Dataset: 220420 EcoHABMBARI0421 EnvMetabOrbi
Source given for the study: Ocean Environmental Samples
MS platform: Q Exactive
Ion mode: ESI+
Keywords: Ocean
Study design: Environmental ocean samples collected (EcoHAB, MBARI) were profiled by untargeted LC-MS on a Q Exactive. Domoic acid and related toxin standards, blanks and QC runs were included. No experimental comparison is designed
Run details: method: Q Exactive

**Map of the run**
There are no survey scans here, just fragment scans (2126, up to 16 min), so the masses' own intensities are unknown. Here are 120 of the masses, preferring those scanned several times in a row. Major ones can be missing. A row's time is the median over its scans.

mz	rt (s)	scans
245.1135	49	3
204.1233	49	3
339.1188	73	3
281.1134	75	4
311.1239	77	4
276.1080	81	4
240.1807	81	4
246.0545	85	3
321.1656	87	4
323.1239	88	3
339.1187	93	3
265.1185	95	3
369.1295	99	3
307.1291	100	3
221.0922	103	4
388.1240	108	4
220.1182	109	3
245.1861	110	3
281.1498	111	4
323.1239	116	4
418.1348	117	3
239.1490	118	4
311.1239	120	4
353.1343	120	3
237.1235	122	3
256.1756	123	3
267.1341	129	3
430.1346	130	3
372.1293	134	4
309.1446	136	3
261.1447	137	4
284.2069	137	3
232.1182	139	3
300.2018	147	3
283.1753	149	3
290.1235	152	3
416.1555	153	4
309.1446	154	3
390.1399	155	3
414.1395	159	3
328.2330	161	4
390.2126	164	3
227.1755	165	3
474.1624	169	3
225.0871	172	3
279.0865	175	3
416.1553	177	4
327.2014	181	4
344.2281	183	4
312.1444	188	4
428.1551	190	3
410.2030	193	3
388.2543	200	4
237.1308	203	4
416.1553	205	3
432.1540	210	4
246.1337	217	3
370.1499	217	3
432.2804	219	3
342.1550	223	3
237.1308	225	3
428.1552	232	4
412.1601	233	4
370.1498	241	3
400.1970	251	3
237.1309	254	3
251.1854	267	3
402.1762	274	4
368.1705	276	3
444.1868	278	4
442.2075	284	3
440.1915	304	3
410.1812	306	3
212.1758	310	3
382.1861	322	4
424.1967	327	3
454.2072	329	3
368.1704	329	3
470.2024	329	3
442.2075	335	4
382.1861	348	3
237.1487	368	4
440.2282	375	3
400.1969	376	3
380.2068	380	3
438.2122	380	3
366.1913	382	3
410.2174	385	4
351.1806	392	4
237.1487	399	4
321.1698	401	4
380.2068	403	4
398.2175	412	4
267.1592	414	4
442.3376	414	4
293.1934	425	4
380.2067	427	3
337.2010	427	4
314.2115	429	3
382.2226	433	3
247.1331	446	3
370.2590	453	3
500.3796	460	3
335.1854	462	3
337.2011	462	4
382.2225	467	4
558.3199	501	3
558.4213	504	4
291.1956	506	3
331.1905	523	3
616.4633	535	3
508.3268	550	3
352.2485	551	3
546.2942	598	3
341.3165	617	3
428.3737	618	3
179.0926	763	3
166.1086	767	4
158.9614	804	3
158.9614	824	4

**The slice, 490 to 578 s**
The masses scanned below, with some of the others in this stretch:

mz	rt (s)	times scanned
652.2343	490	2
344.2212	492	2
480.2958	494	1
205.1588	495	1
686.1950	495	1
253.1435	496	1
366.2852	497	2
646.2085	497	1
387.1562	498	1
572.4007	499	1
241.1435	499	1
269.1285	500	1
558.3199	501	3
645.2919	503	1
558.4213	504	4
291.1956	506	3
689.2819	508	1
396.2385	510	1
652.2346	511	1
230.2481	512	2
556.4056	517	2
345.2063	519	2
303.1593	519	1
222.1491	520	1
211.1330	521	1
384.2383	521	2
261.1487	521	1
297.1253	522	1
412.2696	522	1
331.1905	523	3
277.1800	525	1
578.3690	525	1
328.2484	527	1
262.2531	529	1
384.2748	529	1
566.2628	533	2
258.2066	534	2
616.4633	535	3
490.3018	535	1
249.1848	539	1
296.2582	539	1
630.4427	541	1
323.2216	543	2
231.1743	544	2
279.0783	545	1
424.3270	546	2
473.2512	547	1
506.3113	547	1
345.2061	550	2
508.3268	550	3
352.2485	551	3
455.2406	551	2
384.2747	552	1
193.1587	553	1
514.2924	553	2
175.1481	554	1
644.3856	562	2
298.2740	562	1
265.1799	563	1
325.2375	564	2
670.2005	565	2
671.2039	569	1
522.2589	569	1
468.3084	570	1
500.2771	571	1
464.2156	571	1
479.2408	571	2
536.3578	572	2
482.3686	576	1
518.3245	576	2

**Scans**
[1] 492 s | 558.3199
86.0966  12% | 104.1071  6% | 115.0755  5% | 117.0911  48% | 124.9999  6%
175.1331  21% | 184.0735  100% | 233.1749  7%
Tentatively the lipid LPC 20:5;O (C28H48NO8P, [M+H]+). Estimated probability 0.61.
Fragment ions: 86.0966 C5H12N+; 104.1071 C5H14NO+; 115.0755 C6H11O2+; 117.0911 C6H13O2+; 124.9999 C2H6O4P+; 175.1331 C9H19O3+; 184.0735 C5H15NO4P+; 233.1749 C12H25O4+

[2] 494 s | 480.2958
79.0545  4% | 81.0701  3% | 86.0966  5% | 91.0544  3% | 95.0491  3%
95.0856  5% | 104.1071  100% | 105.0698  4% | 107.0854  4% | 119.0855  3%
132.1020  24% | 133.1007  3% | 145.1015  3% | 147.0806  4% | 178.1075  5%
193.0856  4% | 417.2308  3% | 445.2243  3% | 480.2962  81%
Tentative composition C26H42NO7+. This scan alone may not settle the call. Estimated probability 0.85.
Candidates for C26H38O7 [M+NH4]+, with the chance of each: COC1=C(OC)C(OC(C)=O)C(CC=C(C)CCC=C(C)CC2CC(C)C(=O)O2)C(C)C1=O 14%; something else 86%
Fragment ions: 86.0966 C5H12N+; 95.0856 C7H11+; 104.1071 C5H14NO+; 107.0854 C8H11+; 132.1020 C6H14NO2+; 147.0806 C10H11O+; 178.1075 C7H16NO4+; 480.2962 C26H42NO7+ (precursor)

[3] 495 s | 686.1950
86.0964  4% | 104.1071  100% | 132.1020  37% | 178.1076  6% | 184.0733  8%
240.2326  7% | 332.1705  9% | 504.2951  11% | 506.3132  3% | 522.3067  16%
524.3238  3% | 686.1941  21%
Small ions: 132.1020 C6H14NO2+, 104.1071 C5H14NO+.

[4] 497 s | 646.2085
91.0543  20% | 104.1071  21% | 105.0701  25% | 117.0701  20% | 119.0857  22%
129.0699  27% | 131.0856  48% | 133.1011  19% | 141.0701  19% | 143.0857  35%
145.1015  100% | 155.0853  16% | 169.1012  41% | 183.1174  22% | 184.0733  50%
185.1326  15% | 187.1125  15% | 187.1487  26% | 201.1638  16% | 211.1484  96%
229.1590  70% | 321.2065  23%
Formula candidates: C38H32NO9+ 0.18. Small ions: 169.1012 C13H13+, 155.0853 C12H11+, 145.1015 C11H13+, 143.0857 C11H11+, 141.0701 C11H9+, 133.1011 C10H13+, 131.0856 C10H11+, 129.0699 C10H9+, 119.0857 C9H11+, 117.0701 C9H9+, 105.0701 C8H9+, 104.1071 C5H14NO+, 91.0543 C7H7+.

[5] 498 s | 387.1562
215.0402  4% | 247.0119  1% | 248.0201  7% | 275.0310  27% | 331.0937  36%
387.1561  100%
Tentative composition C21H27N2OS2+. Estimated probability 0.54.
Fragment ions: 215.0402 C12H9NOS+•; 248.0201 C12H10NOS2+; 275.0310 C13H11N2OS2+; 331.0937 C17H19N2OS2+ loss of C4H8; 387.1561 C21H27N2OS2+ (precursor)

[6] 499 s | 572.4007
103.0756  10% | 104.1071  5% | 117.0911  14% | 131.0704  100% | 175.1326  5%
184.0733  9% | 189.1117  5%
C27H58NO11+; most likely C27H54O11 as [M+NH4]+. No structure assigned. Estimated probability 0.97. Likely class: Organooxygen compounds.
Candidates for C27H54O11 [M+NH4]+, with the chance of each: CC(O)COC(C)COC(C)COC(C)COC(C)COC(C)COC(C)COC(C)COC(C)C(=O)O (in silico) 21%; CC(O)COC(C)COC(C)COC(C)C(=O)OC(C)COC(C)COC(C)COC(C)COC(C)CO 6%; CC(O)COC(C)COC(C)COC(C)COC(C)COC(C)COC(C)COC(C)COCCC(=O)O 4%; something else 69%
Fragment ions: 103.0756 C5H11O2+; 117.0911 C6H13O2+; 131.0704 C6H11O3+; 175.1326 C9H19O3+; 189.1117 C9H17O4+

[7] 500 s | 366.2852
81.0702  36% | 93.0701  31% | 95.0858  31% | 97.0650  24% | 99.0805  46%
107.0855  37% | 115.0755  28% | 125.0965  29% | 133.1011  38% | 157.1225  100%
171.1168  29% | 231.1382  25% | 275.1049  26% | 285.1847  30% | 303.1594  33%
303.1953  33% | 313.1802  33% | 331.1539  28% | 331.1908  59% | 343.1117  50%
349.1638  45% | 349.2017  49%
C18H40NO6+; most likely C18H36O6 as [M+NH4]+. No structure assigned. This scan alone may not settle the call. Estimated probability 0.89.
Fragment ions: 81.0702 C6H9+; 93.0701 C7H9+; 95.0858 C7H11+; 97.0650 C6H9O+; 99.0805 C6H11O+; 107.0855 C8H11+; 115.0755 C6H11O2+; 125.0965 C8H13O+; 133.1011 C10H13+; 157.1225 C9H17O2+; 171.1168 C13H15+

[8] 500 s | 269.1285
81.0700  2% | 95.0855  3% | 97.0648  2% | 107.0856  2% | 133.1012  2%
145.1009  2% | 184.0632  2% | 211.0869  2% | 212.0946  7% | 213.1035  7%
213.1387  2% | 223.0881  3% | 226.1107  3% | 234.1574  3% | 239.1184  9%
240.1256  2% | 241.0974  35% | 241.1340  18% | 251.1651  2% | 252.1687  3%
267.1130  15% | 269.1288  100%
C16H17N2O2+; most likely C16H16N2O2 as [M+H]+. No structure assigned. Estimated probability 0.96.
Fragment ions: 81.0700 C6H9+; 95.0855 C7H11+; 97.0648 C6H9O+; 107.0856 C8H11+; 133.1012 C10H13+; 145.1009 C11H13+; 211.0869 C13H11N2O+ loss of C3H6O; 212.0946 C13H12N2O+•; 213.1387 C14H17N2+ loss of C2O2; 239.1184 C15H15N2O+ loss of CH2O; 241.0974 C14H13N2O2+ loss of C2H4; 241.1340 C15H17N2O+ loss of CO; 269.1288 C16H17N2O2+ (precursor)

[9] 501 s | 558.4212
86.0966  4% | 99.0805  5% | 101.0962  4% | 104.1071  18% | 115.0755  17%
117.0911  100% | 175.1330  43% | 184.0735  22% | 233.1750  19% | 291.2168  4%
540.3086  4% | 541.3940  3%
[M+NH4]+ of C27H56O10; best candidate, uncertain: PPG (9), CC(O)COC(C)COC(C)COC(C)COC(C)COC(C)COC(C)COC(C)COC(C)CO. Estimated probability 0.66. Likely class: Organooxygen compounds.
Candidates for C27H56O10 [M+NH4]+, with the chance of each: PPG (9), CC(O)COC(C)COC(C)COC(C)COC(C)COC(C)COC(C)COC(C)COC(C)CO 66%; something else 34%
Fragment ions: 99.0805 C6H11O+; 101.0962 C6H13O+; 115.0755 C6H11O2+; 117.0911 C6H13O2+; 175.1330 C9H19O3+; 233.1750 C12H25O4+; 291.2168 C15H31O5+

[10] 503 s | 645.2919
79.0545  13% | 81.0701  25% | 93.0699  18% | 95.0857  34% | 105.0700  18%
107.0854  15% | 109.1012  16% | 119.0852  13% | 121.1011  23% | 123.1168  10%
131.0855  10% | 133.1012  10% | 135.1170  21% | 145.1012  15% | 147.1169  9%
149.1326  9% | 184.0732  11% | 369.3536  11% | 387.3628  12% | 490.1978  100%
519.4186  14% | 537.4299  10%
Formula candidates: C35H41N4O8+ 0.13. Small ions: 149.1326 C11H17+, 147.1169 C11H15+, 145.1012 C11H13+, 135.1170 C10H15+, 133.1012 C10H13+, 131.0855 C10H11+, 123.1168 C9H15+, 121.1011 C9H13+, 119.0852 C9H11+, 109.1012 C8H13+, 107.0854 C8H11+, 105.0700 C8H9+, 95.0857 C7H11+, 93.0699 C7H9+, 81.0701 C6H9+, 79.0545 C6H7+.

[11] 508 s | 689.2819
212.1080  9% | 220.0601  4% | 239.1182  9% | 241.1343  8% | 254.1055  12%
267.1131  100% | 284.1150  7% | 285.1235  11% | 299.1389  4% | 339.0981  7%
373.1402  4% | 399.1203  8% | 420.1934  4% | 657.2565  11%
Tentative composition C36H41N4O10+. Estimated probability 0.69.
Fragment ions: 212.1080 C14H14NO+; 239.1182 C15H15N2O+; 241.1343 C15H17N2O+; 254.1055 C15H14N2O2+•; 267.1131 C16H15N2O2+; 285.1235 C16H17N2O3+; 299.1389 C17H19N2O3+; 339.0981 C18H15N2O5+; 657.2565 C35H37N4O9+ loss of CH4O

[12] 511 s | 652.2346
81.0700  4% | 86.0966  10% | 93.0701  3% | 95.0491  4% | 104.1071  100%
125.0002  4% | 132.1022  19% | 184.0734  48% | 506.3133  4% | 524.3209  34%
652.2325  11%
Small ions: 132.1022 C6H14NO2+, 104.1071 C5H14NO+, 86.0966 C5H12N+.

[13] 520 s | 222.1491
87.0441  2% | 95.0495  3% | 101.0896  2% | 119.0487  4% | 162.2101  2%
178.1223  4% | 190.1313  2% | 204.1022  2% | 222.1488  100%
Ion formula C13H20NO2+; adduct and structure open. Estimated probability 0.93.
Fragment ions: 87.0441 C4H7O2+; 95.0495 C6H7O+; 119.0487 C8H7O+; 178.1223 C11H16NO+ loss of C2H4O; 222.1488 C13H20NO2+ (precursor)

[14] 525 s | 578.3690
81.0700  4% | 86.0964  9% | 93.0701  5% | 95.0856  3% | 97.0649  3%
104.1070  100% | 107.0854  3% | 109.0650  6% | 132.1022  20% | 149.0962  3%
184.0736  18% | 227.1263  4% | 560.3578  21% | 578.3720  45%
Tentative composition C32H52NO8+. Estimated probability 0.52.
Fragment ions: 86.0964 C5H12N+; 93.0701 C7H9+; 104.1070 C5H14NO+; 109.0650 C7H9O+; 132.1022 C6H14NO2+; 560.3578 C32H50NO7+ loss of H2O; 578.3720 C32H52NO8+ (precursor)

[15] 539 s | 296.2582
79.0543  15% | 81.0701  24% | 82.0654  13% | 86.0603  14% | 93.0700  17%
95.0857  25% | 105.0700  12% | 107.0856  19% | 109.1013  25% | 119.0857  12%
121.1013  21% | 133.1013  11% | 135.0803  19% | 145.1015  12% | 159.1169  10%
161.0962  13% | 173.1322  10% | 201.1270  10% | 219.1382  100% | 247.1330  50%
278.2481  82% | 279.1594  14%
Tentative composition C18H34NO2+. Estimated probability 0.85.
Fragment ions: 79.0543 C6H7+; 81.0701 C6H9+; 82.0654 C5H8N+; 86.0603 C4H8NO+; 93.0700 C7H9+; 95.0857 C7H11+; 105.0700 C8H9+; 107.0856 C8H11+; 109.1013 C8H13+; 119.0857 C9H11+; 121.1013 C9H13+; 133.1013 C10H13+; 135.0803 C9H11O+; 145.1015 C11H13+; 159.1169 C12H15+; 161.0962 C11H13O+; 278.2481 C18H32NO+ loss of H2O

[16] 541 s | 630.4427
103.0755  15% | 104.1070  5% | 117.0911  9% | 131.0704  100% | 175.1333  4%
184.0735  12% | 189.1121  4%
C30H64NO12+; most likely C30H60O12 as [M+NH4]+. No structure assigned. Estimated probability 0.96.
Candidates for C30H60O12 [M+NH4]+, with the chance of each: CC(O)COC(C)COC(C)COC(C)COC(C)COC(C)COC(C)COC(C)COC(C)COC(C)C(=O)O (in silico) 9%; CC(O)COC(C)COC(C)COC(C)COC(C)COC(C)COC(C)COC(C)COC(C)COCCC(=O)O 6%; something else 85%
Fragment ions: 103.0755 C5H11O2+; 117.0911 C6H13O2+; 131.0704 C6H11O3+; 189.1121 C9H17O4+

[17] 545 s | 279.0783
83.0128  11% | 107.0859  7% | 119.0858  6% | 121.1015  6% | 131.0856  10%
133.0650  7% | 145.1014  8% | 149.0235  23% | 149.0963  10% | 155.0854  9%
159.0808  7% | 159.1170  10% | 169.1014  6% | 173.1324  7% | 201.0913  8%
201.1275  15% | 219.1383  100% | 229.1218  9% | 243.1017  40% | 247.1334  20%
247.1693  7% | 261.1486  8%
Neutral losses: HCl to 243.1017. Small ions: 169.1014 C13H13+, 159.1170 C12H15+, 155.0854 C12H11+, 149.0963 C10H13O+, 145.1014 C11H13+, 131.0856 C10H11+, 121.1015 C9H13+, 119.0858 C9H11+, 107.0859 C8H11+, 83.0128 C4H3O2+.

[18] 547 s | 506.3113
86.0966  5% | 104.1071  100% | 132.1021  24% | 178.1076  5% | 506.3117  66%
Tentative composition C28H44NO7+. Estimated probability 0.65.
Fragment ions: 86.0966 C5H12N+; 104.1071 C5H14NO+; 132.1021 C6H14NO2+; 178.1076 C7H16NO4+; 506.3117 C28H44NO7+ (precursor)

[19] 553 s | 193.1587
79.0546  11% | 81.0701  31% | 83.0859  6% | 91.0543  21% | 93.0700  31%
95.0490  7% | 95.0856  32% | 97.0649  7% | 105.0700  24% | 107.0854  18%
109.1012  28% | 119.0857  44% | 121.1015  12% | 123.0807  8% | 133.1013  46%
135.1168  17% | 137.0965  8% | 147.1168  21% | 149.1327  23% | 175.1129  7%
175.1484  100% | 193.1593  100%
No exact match. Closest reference: 12-Hydroxy lauric acid, O=C(O)CCCCCCCCCCCO ([M+H-2H2O]+ 181.1587), shifted by +12.0000 (+C). That gives C13H21O+. Treat the relationship as a lead only.
Fragment ions: 79.0546 C6H7+; 81.0701 C6H9+; 83.0859 C6H11+; 91.0543 C7H7+; 93.0700 C7H9+; 95.0490 C6H7O+ loss of C7H14; 95.0856 C7H11+ loss of C6H10O; 97.0649 C6H9O+ loss of C7H12; 105.0700 C8H9+ loss of C5H12O; 107.0854 C8H11+ loss of C5H10O; 109.1012 C8H13+ loss of C5H8O; 119.0857 C9H11+ loss of C4H10O; 121.1015 C9H13+ loss of C4H8O; 123.0807 C8H11O+ loss of C5H10; 133.1013 C10H13+ loss of C3H8O; 135.1168 C10H15+ loss of C3H6O; 137.0965 C9H13O+ loss of C4H8; 147.1168 C11H15+ loss of C2H6O; 149.1327 C11H17+ loss of C2H4O; 175.1484 C13H19+ loss of H2O; 193.1593 C13H21O+ (precursor)

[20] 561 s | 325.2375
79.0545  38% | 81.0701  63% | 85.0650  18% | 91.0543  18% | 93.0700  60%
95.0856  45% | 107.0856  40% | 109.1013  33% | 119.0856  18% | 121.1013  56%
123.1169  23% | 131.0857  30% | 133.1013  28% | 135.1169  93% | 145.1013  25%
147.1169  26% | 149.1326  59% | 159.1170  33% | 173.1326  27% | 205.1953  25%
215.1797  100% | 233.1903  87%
Ion formula C19H33O4+; adduct and structure open. Estimated probability 1.00.
Fragment ions: 79.0545 C6H7+; 81.0701 C6H9+; 85.0650 C5H9O+; 91.0543 C7H7+; 93.0700 C7H9+; 95.0856 C7H11+; 107.0856 C8H11+; 109.1013 C8H13+; 119.0856 C9H11+; 121.1013 C9H13+; 123.1169 C9H15+; 131.0857 C10H11+; 133.1013 C10H13+; 135.1169 C10H15+; 145.1013 C11H13+; 147.1169 C11H15+; 149.1326 C11H17+; 159.1170 C12H15+; 173.1326 C13H17+; 205.1953 C15H25+; 215.1797 C16H23+; 233.1903 C16H25O+ loss of C3H8O3

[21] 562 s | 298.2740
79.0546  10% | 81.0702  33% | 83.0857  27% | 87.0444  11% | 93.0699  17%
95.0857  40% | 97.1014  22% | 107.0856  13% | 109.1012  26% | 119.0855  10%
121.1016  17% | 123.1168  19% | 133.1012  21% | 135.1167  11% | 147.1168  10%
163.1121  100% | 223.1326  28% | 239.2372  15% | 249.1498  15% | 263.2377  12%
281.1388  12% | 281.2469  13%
Ion formula C18H36NO2+; adduct and structure open. Estimated probability 1.00.
Fragment ions: 79.0546 C6H7+; 81.0702 C6H9+; 83.0857 C6H11+; 87.0444 C4H7O2+; 93.0699 C7H9+; 95.0857 C7H11+; 97.1014 C7H13+; 107.0856 C8H11+; 109.1012 C8H13+; 119.0855 C9H11+; 121.1016 C9H13+; 123.1168 C9H15+; 133.1012 C10H13+; 135.1167 C10H15+; 147.1168 C11H15+; 163.1121 C11H15O+; 239.2372 C16H31O+ loss of C2H5NO; 263.2377 C18H31O+ loss of H2O + NH3; 281.2469 C18H33O2+ loss of NH3

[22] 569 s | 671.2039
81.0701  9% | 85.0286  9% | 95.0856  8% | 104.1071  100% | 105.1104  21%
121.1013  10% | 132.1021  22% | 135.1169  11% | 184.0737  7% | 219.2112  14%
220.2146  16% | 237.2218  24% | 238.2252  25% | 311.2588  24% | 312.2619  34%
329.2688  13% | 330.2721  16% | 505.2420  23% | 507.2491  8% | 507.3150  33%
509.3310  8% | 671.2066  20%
Small ions: 135.1169 C10H15+, 132.1021 C6H14NO2+, 121.1013 C9H13+, 104.1071 C5H14NO+, 95.0856 C7H11+, 85.0286 C4H5O2+, 81.0701 C6H9+.

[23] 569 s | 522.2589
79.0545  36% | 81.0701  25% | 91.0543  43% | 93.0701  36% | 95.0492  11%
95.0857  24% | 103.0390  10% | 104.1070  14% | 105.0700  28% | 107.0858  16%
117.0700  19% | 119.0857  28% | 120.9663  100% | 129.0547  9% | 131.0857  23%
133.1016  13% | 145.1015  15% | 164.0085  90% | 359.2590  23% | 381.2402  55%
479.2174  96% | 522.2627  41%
Ion formula C25H42NNaO7P+; adduct and structure open. Estimated probability 0.98.
Fragment ions: 79.0545 C6H7+; 81.0701 C6H9+; 91.0543 C7H7+; 93.0701 C7H9+; 95.0492 C6H7O+; 95.0857 C7H11+; 103.0390 C4H7O3+; 104.1070 C5H14NO+; 105.0700 C8H9+; 107.0858 C8H11+; 117.0700 C9H9+; 119.0857 C9H11+; 129.0547 C6H9O3+; 131.0857 C10H11+; 133.1016 C10H13+; 145.1015 C11H13+; 164.0085 C2H8NNaO4P+; 359.2590 C23H35O3+; 381.2402 C23H34NaO3+; 479.2174 C23H37NaO7P+ loss of C2H5N; 522.2627 C25H42NNaO7P+ (precursor)

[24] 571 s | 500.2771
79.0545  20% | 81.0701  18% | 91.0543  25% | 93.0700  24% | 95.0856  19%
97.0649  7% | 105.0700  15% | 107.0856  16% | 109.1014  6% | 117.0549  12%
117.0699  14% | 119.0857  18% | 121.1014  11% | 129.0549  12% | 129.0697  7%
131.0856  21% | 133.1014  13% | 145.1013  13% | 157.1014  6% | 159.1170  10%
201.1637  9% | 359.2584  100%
Lipid: LPE 20:5 (C25H42NO7P, [M+H]+).
Fragment ions: 79.0545 C6H7+; 81.0701 C6H9+; 91.0543 C7H7+; 93.0700 C7H9+; 95.0856 C7H11+; 97.0649 C6H9O+; 105.0700 C8H9+; 107.0856 C8H11+; 109.1014 C8H13+; 117.0549 C5H9O3+; 117.0699 C9H9+; 119.0857 C9H11+; 121.1014 C9H13+; 129.0549 C6H9O3+; 129.0697 C10H9+; 131.0856 C10H11+; 133.1014 C10H13+; 145.1013 C11H13+; 157.1014 C12H13+; 159.1170 C12H15+; 201.1637 C15H21+; 359.2584 C23H35O3+

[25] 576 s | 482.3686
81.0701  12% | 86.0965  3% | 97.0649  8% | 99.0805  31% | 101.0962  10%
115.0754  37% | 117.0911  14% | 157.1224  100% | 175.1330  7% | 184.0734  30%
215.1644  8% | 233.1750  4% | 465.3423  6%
Formula only (level 4): C24H48O8, [M+NH4]+.
Fragment ions: 81.0701 C6H9+; 97.0649 C6H9O+; 99.0805 C6H11O+; 101.0962 C6H13O+; 115.0754 C6H11O2+; 117.0911 C6H13O2+; 157.1224 C9H17O2+; 175.1330 C9H19O3+; 215.1644 C12H23O3+; 233.1750 C12H25O4+; 465.3423 C24H49O8+ loss of NH3

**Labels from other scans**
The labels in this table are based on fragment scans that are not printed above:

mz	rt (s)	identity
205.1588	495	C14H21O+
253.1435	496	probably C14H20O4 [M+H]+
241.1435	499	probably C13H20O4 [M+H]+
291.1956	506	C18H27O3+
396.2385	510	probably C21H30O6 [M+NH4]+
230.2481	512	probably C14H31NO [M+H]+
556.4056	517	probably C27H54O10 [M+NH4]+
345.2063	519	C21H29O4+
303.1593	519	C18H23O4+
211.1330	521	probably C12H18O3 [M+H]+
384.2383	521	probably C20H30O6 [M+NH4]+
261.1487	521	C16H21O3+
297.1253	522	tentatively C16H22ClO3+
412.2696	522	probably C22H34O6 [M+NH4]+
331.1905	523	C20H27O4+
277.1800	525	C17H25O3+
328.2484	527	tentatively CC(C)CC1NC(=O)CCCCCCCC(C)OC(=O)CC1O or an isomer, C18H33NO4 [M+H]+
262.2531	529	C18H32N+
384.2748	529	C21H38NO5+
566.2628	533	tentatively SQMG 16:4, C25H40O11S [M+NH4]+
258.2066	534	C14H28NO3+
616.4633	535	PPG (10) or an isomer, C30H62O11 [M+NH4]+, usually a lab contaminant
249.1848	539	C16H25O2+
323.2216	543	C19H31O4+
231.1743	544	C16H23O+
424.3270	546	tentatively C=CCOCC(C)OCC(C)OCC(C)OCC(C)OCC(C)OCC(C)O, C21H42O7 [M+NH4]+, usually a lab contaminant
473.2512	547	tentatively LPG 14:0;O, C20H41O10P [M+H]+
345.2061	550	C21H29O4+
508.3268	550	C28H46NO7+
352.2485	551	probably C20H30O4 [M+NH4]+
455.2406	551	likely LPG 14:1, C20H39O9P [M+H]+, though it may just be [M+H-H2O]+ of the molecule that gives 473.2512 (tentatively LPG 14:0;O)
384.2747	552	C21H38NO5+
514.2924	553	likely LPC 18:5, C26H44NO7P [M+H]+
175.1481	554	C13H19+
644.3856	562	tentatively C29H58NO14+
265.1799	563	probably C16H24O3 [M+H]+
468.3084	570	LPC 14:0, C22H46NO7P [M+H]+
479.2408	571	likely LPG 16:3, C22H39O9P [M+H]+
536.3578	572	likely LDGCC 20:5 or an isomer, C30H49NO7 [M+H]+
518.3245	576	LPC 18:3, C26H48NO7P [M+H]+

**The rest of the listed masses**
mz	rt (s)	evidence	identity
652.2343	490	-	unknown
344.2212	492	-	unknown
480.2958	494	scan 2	tentatively C26H42NO7+
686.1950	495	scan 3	unknown
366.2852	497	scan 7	probably C18H36O6 [M+NH4]+
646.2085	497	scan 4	unknown
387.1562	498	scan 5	tentatively C21H27N2OS2+
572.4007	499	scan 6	probably C27H54O11 [M+NH4]+
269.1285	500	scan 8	probably C16H16N2O2 [M+H]+
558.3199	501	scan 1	tentatively LPC 20:5;O, C28H48NO8P [M+H]+
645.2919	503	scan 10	unknown
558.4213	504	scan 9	tentatively PPG (9), C27H56O10 [M+NH4]+, usually a lab contaminant
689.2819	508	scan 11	tentatively C36H41N4O10+
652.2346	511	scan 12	unknown
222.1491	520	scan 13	C13H20NO2+
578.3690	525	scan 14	tentatively C32H52NO8+
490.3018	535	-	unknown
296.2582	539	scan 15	tentatively C18H34NO2+
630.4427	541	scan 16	probably C30H60O12 [M+NH4]+
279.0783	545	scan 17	unknown
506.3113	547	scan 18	tentatively C28H44NO7+
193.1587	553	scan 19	C13H21O+
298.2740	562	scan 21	C18H36NO2+
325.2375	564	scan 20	C19H33O4+
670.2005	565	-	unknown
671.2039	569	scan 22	unknown
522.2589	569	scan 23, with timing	probably [M+Na]+ of the molecule that gives 500.2771 (LPE 20:5)
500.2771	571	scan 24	LPE 20:5, C25H42NO7P [M+H]+
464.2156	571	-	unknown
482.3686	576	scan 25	probably C24H48O8 [M+NH4]+

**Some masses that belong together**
- At 571 s, 2 masses probably come from one molecule, LPE 20:5 (C25H42NO7P): 500.2771 [M+H]+ and 522.2589 [M+Na]+.